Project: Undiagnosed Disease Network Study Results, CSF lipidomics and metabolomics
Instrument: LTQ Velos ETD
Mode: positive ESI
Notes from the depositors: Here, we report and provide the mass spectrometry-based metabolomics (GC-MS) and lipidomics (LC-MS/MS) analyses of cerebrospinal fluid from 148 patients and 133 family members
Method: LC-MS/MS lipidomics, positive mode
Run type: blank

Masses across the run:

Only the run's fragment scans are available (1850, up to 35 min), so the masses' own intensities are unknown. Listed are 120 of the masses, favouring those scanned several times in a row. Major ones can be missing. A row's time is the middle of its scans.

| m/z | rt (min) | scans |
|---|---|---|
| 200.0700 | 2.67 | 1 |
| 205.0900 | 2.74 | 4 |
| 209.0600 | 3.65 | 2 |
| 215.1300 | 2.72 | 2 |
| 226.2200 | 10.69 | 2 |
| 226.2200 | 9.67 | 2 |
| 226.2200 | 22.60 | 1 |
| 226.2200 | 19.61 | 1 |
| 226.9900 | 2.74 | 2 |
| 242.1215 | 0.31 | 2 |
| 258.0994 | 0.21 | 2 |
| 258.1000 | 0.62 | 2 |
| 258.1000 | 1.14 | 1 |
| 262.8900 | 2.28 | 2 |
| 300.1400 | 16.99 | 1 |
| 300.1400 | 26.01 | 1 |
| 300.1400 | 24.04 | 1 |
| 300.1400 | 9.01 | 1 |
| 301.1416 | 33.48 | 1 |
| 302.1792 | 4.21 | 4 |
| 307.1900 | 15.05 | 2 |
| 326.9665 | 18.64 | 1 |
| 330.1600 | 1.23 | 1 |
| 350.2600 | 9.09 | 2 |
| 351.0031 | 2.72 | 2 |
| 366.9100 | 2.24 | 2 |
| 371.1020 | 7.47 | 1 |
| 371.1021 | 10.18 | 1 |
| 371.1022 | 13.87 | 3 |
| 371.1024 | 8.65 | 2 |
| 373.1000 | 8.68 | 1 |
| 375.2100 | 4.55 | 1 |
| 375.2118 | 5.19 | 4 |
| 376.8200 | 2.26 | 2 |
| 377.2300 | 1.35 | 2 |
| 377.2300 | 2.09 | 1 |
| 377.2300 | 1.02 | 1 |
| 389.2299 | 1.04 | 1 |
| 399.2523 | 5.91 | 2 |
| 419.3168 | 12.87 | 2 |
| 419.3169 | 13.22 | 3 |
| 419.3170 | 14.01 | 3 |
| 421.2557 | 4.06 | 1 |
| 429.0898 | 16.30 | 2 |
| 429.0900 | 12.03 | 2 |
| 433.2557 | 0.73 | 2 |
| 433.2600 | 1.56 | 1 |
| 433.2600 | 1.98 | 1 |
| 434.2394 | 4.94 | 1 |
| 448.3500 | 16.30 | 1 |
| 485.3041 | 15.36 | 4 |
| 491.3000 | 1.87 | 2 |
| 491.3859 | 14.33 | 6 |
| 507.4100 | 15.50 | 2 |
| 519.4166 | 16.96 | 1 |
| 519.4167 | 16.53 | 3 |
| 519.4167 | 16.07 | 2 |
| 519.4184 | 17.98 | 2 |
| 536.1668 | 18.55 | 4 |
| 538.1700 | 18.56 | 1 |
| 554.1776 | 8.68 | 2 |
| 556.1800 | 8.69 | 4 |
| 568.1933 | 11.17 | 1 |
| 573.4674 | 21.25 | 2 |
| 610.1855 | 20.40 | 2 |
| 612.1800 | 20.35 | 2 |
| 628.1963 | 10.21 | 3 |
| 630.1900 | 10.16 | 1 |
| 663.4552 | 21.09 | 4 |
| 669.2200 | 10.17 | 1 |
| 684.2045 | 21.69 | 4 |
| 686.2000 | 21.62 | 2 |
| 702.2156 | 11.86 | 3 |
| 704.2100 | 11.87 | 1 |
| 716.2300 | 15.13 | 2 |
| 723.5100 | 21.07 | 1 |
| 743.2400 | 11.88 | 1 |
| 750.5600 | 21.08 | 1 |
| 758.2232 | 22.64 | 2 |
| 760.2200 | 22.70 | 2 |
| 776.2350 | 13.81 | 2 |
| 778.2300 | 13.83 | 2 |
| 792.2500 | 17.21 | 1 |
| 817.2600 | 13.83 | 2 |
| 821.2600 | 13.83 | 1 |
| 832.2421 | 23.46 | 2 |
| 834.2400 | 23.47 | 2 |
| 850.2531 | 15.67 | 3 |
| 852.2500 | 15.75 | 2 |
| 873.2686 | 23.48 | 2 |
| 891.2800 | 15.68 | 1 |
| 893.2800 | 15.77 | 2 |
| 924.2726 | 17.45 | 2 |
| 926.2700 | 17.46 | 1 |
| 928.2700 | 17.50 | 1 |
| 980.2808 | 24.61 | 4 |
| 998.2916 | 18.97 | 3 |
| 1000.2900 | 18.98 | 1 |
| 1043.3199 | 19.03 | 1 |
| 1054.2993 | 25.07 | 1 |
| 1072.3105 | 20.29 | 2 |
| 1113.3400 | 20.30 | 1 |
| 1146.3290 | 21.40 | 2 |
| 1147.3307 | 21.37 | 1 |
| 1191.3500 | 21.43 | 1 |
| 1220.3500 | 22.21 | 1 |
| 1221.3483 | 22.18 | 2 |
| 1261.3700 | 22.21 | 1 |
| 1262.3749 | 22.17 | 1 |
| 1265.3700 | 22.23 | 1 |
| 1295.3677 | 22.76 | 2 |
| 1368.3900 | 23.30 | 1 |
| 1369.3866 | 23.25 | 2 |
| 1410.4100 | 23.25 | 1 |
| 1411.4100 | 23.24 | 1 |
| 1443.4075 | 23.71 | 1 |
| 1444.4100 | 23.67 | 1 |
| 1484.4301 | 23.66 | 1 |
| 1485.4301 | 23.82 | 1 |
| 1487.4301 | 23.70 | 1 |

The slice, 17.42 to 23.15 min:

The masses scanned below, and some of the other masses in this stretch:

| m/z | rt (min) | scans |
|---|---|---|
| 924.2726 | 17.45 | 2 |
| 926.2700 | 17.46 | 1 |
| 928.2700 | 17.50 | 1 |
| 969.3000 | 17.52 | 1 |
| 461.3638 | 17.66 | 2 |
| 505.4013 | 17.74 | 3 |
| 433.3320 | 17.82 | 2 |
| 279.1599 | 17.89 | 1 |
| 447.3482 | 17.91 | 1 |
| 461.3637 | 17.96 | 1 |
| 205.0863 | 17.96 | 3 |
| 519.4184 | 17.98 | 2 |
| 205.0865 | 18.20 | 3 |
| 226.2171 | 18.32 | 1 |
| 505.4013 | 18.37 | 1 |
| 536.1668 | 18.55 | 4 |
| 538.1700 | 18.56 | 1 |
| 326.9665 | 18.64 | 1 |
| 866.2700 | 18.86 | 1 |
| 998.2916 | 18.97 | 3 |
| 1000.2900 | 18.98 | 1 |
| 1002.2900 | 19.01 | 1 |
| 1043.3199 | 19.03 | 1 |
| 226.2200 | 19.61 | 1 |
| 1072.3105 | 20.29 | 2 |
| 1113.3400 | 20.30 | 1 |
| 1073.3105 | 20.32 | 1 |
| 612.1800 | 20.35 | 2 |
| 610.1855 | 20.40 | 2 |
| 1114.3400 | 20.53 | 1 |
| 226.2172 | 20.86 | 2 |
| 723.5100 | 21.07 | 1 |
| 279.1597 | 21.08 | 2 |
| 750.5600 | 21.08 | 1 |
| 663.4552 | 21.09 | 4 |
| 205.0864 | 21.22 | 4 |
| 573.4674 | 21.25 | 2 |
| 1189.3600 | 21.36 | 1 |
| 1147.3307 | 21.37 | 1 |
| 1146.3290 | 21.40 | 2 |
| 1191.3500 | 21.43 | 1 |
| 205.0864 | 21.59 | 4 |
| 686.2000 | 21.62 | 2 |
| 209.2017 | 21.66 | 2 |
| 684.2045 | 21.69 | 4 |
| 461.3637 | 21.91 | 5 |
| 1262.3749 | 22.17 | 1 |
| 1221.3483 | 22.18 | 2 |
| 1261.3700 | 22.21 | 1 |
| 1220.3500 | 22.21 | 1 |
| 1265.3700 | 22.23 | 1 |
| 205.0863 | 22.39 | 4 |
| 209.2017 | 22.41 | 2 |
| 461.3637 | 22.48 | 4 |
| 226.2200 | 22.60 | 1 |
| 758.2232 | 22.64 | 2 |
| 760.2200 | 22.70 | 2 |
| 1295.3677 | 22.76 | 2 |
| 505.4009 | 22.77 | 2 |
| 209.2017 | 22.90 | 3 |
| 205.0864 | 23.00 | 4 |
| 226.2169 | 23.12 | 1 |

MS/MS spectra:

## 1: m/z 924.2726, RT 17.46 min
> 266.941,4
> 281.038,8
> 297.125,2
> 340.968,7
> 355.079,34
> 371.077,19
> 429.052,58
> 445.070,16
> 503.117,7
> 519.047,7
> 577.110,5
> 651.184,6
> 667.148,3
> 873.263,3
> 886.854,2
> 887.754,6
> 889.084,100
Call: Likely siloxane background ion. This scan alone may not settle the call. Estimated probability 0.93.

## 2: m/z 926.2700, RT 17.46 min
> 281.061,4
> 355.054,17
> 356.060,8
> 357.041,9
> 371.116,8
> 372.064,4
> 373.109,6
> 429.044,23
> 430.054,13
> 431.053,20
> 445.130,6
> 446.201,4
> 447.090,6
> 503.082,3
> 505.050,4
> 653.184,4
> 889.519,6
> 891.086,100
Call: Likely siloxane background ion. This scan alone may not settle the call. Estimated probability 0.93.

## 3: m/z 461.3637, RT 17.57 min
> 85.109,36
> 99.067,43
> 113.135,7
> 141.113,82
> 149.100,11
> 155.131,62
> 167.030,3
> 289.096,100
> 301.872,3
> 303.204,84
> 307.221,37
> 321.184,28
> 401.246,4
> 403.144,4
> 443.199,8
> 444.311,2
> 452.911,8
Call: Composition C29H49O4+; not identified further. This scan alone may not settle the call. Much of the strong signal is not assigned to this ion.

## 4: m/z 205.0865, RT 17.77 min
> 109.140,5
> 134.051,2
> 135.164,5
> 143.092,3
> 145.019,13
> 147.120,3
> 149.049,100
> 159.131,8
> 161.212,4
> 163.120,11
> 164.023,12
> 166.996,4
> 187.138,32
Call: Ion formula probably C12H13O3+. This scan alone may not settle the call. Much of the strong signal is not assigned to this ion.

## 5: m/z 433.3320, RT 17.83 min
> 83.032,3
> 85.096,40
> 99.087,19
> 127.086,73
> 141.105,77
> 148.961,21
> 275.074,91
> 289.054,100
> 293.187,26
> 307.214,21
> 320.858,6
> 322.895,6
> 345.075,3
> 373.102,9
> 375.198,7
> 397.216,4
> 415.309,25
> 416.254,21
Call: Ion formula probably C27H45O4+. This scan alone may not settle the call. Much of the strong signal is not assigned to this ion.

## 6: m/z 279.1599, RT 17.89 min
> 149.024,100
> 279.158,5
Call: Ion C16H23O4+, likely [M+H]+ of C16H22O4; structure open. Estimated probability 0.82. Likely class: Benzene and substituted derivatives.
Peak formulas, by exact mass:
  279.158 = C16H23O4+ precursor
  149.024 = C8H5O3+
Structure candidates for C16H22O4 [M+H]+, most likely first:
  0.26 Dibutyl phthalate, CCCCOC(=O)c1ccccc1C(=O)OCCCC
  0.06 Octyl hydrogen phthalate, CCCCCCCCOC(=O)c1ccccc1C(=O)O
  0.06 Diisobutyl phthalate, CC(C)COC(=O)c1ccccc1C(=O)OCC(C)C
  0.62 other

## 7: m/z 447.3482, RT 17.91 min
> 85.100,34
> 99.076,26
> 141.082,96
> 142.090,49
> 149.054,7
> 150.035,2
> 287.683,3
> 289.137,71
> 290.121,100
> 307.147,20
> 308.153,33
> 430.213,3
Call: Ion formula probably C28H47O4+. This scan alone may not settle the call. Much of the strong signal is not assigned to this ion.

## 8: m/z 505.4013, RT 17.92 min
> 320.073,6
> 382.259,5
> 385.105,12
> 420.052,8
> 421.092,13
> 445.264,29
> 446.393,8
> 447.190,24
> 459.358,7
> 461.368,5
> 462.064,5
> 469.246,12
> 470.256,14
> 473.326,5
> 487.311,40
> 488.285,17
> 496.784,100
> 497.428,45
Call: Ion formula probably C30H53N2O4+. This scan alone may not settle the call. Much of the strong signal is not assigned to this ion.

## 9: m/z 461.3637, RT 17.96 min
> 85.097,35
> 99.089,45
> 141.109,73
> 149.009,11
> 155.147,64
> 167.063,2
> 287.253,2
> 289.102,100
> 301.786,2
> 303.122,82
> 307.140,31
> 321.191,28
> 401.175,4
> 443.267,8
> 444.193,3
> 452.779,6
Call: Composition C29H49O4+; not identified further. This scan alone may not settle the call. Much of the strong signal is not assigned to this ion.

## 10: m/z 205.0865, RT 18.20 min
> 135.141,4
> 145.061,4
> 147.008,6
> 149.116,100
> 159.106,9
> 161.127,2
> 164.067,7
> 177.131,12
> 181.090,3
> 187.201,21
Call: Ion formula probably C12H13O3+. This scan alone may not settle the call. Much of the strong signal is not assigned to this ion.

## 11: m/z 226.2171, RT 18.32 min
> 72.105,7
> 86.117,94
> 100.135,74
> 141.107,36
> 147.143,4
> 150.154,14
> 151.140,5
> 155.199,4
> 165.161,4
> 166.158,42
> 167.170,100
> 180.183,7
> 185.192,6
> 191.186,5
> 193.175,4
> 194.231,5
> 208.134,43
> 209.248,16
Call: Ion formula probably C14H28NO+. This scan alone may not settle the call. Much of the strong signal is not assigned to this ion.

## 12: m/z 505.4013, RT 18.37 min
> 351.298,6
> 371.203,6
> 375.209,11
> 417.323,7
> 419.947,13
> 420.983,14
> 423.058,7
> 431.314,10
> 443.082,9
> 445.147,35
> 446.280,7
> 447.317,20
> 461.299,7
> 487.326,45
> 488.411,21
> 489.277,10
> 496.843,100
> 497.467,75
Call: Ion formula probably C30H53N2O4+. This scan alone may not settle the call. Much of the strong signal is not assigned to this ion.

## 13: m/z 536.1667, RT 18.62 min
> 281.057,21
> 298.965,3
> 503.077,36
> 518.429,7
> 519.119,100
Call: Likely siloxane background ion. This scan alone may not settle the call. Estimated probability 0.93.

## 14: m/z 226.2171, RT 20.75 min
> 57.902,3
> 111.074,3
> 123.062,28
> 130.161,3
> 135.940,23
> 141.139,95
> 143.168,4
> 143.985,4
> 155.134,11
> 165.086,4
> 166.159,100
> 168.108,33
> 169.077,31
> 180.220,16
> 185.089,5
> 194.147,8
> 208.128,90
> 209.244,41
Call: By mass alone: 166.159 C11H20N+. No confident formula. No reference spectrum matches.

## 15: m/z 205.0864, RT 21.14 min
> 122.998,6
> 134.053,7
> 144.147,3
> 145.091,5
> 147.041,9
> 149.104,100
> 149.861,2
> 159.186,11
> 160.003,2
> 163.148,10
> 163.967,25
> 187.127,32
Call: Ion formula probably C12H13O3+. This scan alone may not settle the call. Much of the strong signal is not assigned to this ion.

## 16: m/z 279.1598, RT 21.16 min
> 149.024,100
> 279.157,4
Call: Ion C16H23O4+, likely [M+H]+ of C16H22O4; structure open. Estimated probability 0.84. Likely class: Benzene and substituted derivatives.
Peak formulas, by exact mass:
  279.157 = C16H23O4+ precursor
  149.024 = C8H5O3+
Structure candidates for C16H22O4 [M+H]+, most likely first:
  0.26 Diisobutyl phthalate, CC(C)COC(=O)c1ccccc1C(=O)OCC(C)C
  0.06 Octyl hydrogen phthalate, CCCCCCCCOC(=O)c1ccccc1C(=O)O
  0.05 Dibutyl phthalate, CCCCOC(=O)c1ccccc1C(=O)OCCCC
  0.63 other

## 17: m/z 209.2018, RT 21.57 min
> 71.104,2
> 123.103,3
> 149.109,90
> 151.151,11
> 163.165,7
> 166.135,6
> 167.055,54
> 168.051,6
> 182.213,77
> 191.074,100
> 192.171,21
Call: Ion formula probably C13H25N2+. This scan alone may not settle the call. Much of the strong signal is not assigned to this ion.

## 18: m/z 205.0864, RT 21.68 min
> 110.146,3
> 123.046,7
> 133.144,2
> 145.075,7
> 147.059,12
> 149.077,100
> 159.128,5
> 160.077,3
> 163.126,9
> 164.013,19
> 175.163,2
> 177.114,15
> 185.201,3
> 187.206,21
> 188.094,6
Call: Ion formula probably C12H13O3+. This scan alone may not settle the call. Much of the strong signal is not assigned to this ion.

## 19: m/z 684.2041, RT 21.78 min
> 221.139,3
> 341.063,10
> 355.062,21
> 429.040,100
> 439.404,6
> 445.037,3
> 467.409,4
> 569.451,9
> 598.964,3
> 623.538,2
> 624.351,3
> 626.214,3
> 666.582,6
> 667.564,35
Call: Likely siloxane background ion. This scan alone may not settle the call. Estimated probability 0.93.

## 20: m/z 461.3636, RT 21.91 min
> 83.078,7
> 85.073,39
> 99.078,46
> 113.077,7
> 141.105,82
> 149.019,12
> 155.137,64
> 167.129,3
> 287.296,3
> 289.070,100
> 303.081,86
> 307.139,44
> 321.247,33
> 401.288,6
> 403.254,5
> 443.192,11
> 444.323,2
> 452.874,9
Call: Composition C29H49O4+; not identified further. This scan alone may not settle the call. Much of the strong signal is not assigned to this ion.

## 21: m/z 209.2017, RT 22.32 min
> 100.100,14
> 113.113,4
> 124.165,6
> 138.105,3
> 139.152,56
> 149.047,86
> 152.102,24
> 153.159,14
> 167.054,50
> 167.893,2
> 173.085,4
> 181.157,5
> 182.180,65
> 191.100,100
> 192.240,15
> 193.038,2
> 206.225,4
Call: Composition C13H25N2+; not identified further. This scan alone may not settle the call. Much of the strong signal is not assigned to this ion.

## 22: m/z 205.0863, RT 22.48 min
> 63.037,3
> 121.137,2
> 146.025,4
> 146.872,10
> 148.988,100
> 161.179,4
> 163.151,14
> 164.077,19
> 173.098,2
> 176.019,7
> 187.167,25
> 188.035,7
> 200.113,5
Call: Ion formula probably C12H13O3+. This scan alone may not settle the call. Much of the strong signal is not assigned to this ion.

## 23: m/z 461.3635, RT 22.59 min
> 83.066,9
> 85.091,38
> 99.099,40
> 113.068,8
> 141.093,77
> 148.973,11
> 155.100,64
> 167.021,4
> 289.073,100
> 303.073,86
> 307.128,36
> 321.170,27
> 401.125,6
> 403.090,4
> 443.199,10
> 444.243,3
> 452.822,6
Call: Ion formula probably C29H49O4+. This scan alone may not settle the call. Much of the strong signal is not assigned to this ion.

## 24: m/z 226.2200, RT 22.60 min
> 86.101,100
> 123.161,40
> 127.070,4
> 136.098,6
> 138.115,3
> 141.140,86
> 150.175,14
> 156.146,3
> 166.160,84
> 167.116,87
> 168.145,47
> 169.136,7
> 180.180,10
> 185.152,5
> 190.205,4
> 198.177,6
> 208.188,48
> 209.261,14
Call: No confident formula. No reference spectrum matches.

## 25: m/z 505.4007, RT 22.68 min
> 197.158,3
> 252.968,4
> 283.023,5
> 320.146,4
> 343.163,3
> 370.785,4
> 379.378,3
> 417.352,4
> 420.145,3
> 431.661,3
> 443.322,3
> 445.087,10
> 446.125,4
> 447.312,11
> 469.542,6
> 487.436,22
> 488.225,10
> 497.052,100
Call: Ion formula probably C30H53N2O4+. This scan alone may not settle the call. Much of the strong signal is not assigned to this ion.

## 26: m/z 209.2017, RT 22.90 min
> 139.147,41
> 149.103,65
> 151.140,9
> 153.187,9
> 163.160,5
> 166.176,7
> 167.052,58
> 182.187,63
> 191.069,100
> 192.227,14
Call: Composition C13H25N2+; not identified further. This scan alone may not settle the call. Much of the strong signal is not assigned to this ion.

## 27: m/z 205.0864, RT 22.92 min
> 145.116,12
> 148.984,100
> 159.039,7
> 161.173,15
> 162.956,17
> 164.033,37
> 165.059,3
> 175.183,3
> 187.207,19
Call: Ion formula probably C12H13O3+. This scan alone may not settle the call. Much of the strong signal is not assigned to this ion.

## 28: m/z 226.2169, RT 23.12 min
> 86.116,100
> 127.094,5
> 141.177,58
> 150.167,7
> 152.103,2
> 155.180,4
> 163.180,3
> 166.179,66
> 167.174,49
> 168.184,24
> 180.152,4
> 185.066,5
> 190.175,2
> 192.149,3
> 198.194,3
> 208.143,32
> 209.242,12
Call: Ion formula probably C14H28NO+. This scan alone may not settle the call. Much of the strong signal is not assigned to this ion.

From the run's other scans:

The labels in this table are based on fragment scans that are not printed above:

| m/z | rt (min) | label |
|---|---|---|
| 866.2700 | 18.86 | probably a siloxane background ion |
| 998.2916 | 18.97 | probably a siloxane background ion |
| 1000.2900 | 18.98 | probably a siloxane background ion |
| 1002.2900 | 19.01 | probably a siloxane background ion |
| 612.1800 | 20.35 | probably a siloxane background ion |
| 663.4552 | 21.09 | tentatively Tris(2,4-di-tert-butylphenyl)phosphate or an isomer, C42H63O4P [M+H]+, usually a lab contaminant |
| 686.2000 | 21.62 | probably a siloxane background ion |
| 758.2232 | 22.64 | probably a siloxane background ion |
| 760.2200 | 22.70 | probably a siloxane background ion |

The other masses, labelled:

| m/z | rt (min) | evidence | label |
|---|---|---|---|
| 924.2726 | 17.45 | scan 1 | probably a siloxane background ion |
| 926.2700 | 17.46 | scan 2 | probably a siloxane background ion |
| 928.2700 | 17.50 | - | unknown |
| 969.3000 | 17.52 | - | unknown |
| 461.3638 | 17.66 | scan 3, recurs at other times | probably C29H49O4+ (the spectrum may be mixed) (perhaps background, or a peak's tail) |
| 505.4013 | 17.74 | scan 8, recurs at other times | tentatively C30H53N2O4+ (the spectrum may be mixed) (perhaps background, or a peak's tail) |
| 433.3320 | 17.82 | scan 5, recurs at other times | tentatively C27H45O4+ (the spectrum may be mixed) (perhaps background, or a peak's tail) |
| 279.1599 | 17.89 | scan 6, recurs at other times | probably C16H22O4 [M+H]+ (perhaps background, or a peak's tail) |
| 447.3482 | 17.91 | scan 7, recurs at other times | tentatively C28H47O4+ (the spectrum may be mixed) (perhaps background, or a peak's tail) |
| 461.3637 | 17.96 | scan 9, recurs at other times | probably C29H49O4+ (the spectrum may be mixed) (perhaps background, or a peak's tail) |
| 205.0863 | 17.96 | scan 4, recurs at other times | tentatively C12H13O3+ (the spectrum may be mixed) (perhaps background, or a peak's tail) |
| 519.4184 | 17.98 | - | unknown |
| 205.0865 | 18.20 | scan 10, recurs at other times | tentatively C12H13O3+ (the spectrum may be mixed) (perhaps background, or a peak's tail) |
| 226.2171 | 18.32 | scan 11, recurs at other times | tentatively C14H28NO+ (the spectrum may be mixed) (perhaps background, or a peak's tail) |
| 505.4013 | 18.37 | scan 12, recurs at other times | tentatively C30H53N2O4+ (the spectrum may be mixed) (perhaps background, or a peak's tail) |
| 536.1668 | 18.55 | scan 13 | probably a siloxane background ion |
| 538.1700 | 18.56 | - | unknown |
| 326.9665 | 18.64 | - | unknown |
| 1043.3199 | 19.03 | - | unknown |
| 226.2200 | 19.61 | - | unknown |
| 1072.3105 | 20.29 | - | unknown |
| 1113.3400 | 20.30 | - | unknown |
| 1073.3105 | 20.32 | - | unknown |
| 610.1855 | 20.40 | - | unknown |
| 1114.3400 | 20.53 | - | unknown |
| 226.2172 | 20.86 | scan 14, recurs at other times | unknown (perhaps background, or a peak's tail) |
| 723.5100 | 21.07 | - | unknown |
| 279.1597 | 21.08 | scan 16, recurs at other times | probably C16H22O4 [M+H]+ (perhaps background, or a peak's tail) |
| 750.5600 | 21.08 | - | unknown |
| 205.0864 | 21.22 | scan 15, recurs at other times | tentatively C12H13O3+ (the spectrum may be mixed) (perhaps background, or a peak's tail) |
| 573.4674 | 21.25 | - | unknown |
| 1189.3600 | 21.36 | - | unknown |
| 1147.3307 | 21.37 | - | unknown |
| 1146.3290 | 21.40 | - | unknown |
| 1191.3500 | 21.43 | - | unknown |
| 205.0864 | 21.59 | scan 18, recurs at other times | tentatively C12H13O3+ (the spectrum may be mixed) (perhaps background, or a peak's tail) |
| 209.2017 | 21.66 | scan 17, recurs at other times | tentatively C13H25N2+ (the spectrum may be mixed) (perhaps background, or a peak's tail) |
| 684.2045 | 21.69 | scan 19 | probably a siloxane background ion |
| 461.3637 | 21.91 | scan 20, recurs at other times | probably C29H49O4+ (the spectrum may be mixed) (perhaps background, or a peak's tail) |
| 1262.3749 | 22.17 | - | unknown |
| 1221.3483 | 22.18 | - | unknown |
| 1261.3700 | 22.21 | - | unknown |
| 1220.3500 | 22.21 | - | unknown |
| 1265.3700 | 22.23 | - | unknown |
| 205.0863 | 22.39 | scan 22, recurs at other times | tentatively C12H13O3+ (the spectrum may be mixed) (perhaps background, or a peak's tail) |
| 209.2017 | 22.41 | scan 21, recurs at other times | probably C13H25N2+ (the spectrum may be mixed) (perhaps background, or a peak's tail) |
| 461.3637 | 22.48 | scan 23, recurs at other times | tentatively C29H49O4+ (the spectrum may be mixed) (perhaps background, or a peak's tail) |
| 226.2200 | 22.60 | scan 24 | unknown |
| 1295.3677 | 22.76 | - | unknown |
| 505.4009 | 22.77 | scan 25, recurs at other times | tentatively C30H53N2O4+ (the spectrum may be mixed) (perhaps background, or a peak's tail) |
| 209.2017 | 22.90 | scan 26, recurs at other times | probably C13H25N2+ (the spectrum may be mixed) (perhaps background, or a peak's tail) |
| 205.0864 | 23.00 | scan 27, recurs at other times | tentatively C12H13O3+ (the spectrum may be mixed) (perhaps background, or a peak's tail) |
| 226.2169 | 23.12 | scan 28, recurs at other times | tentatively C14H28NO+ (the spectrum may be mixed) (perhaps background, or a peak's tail) |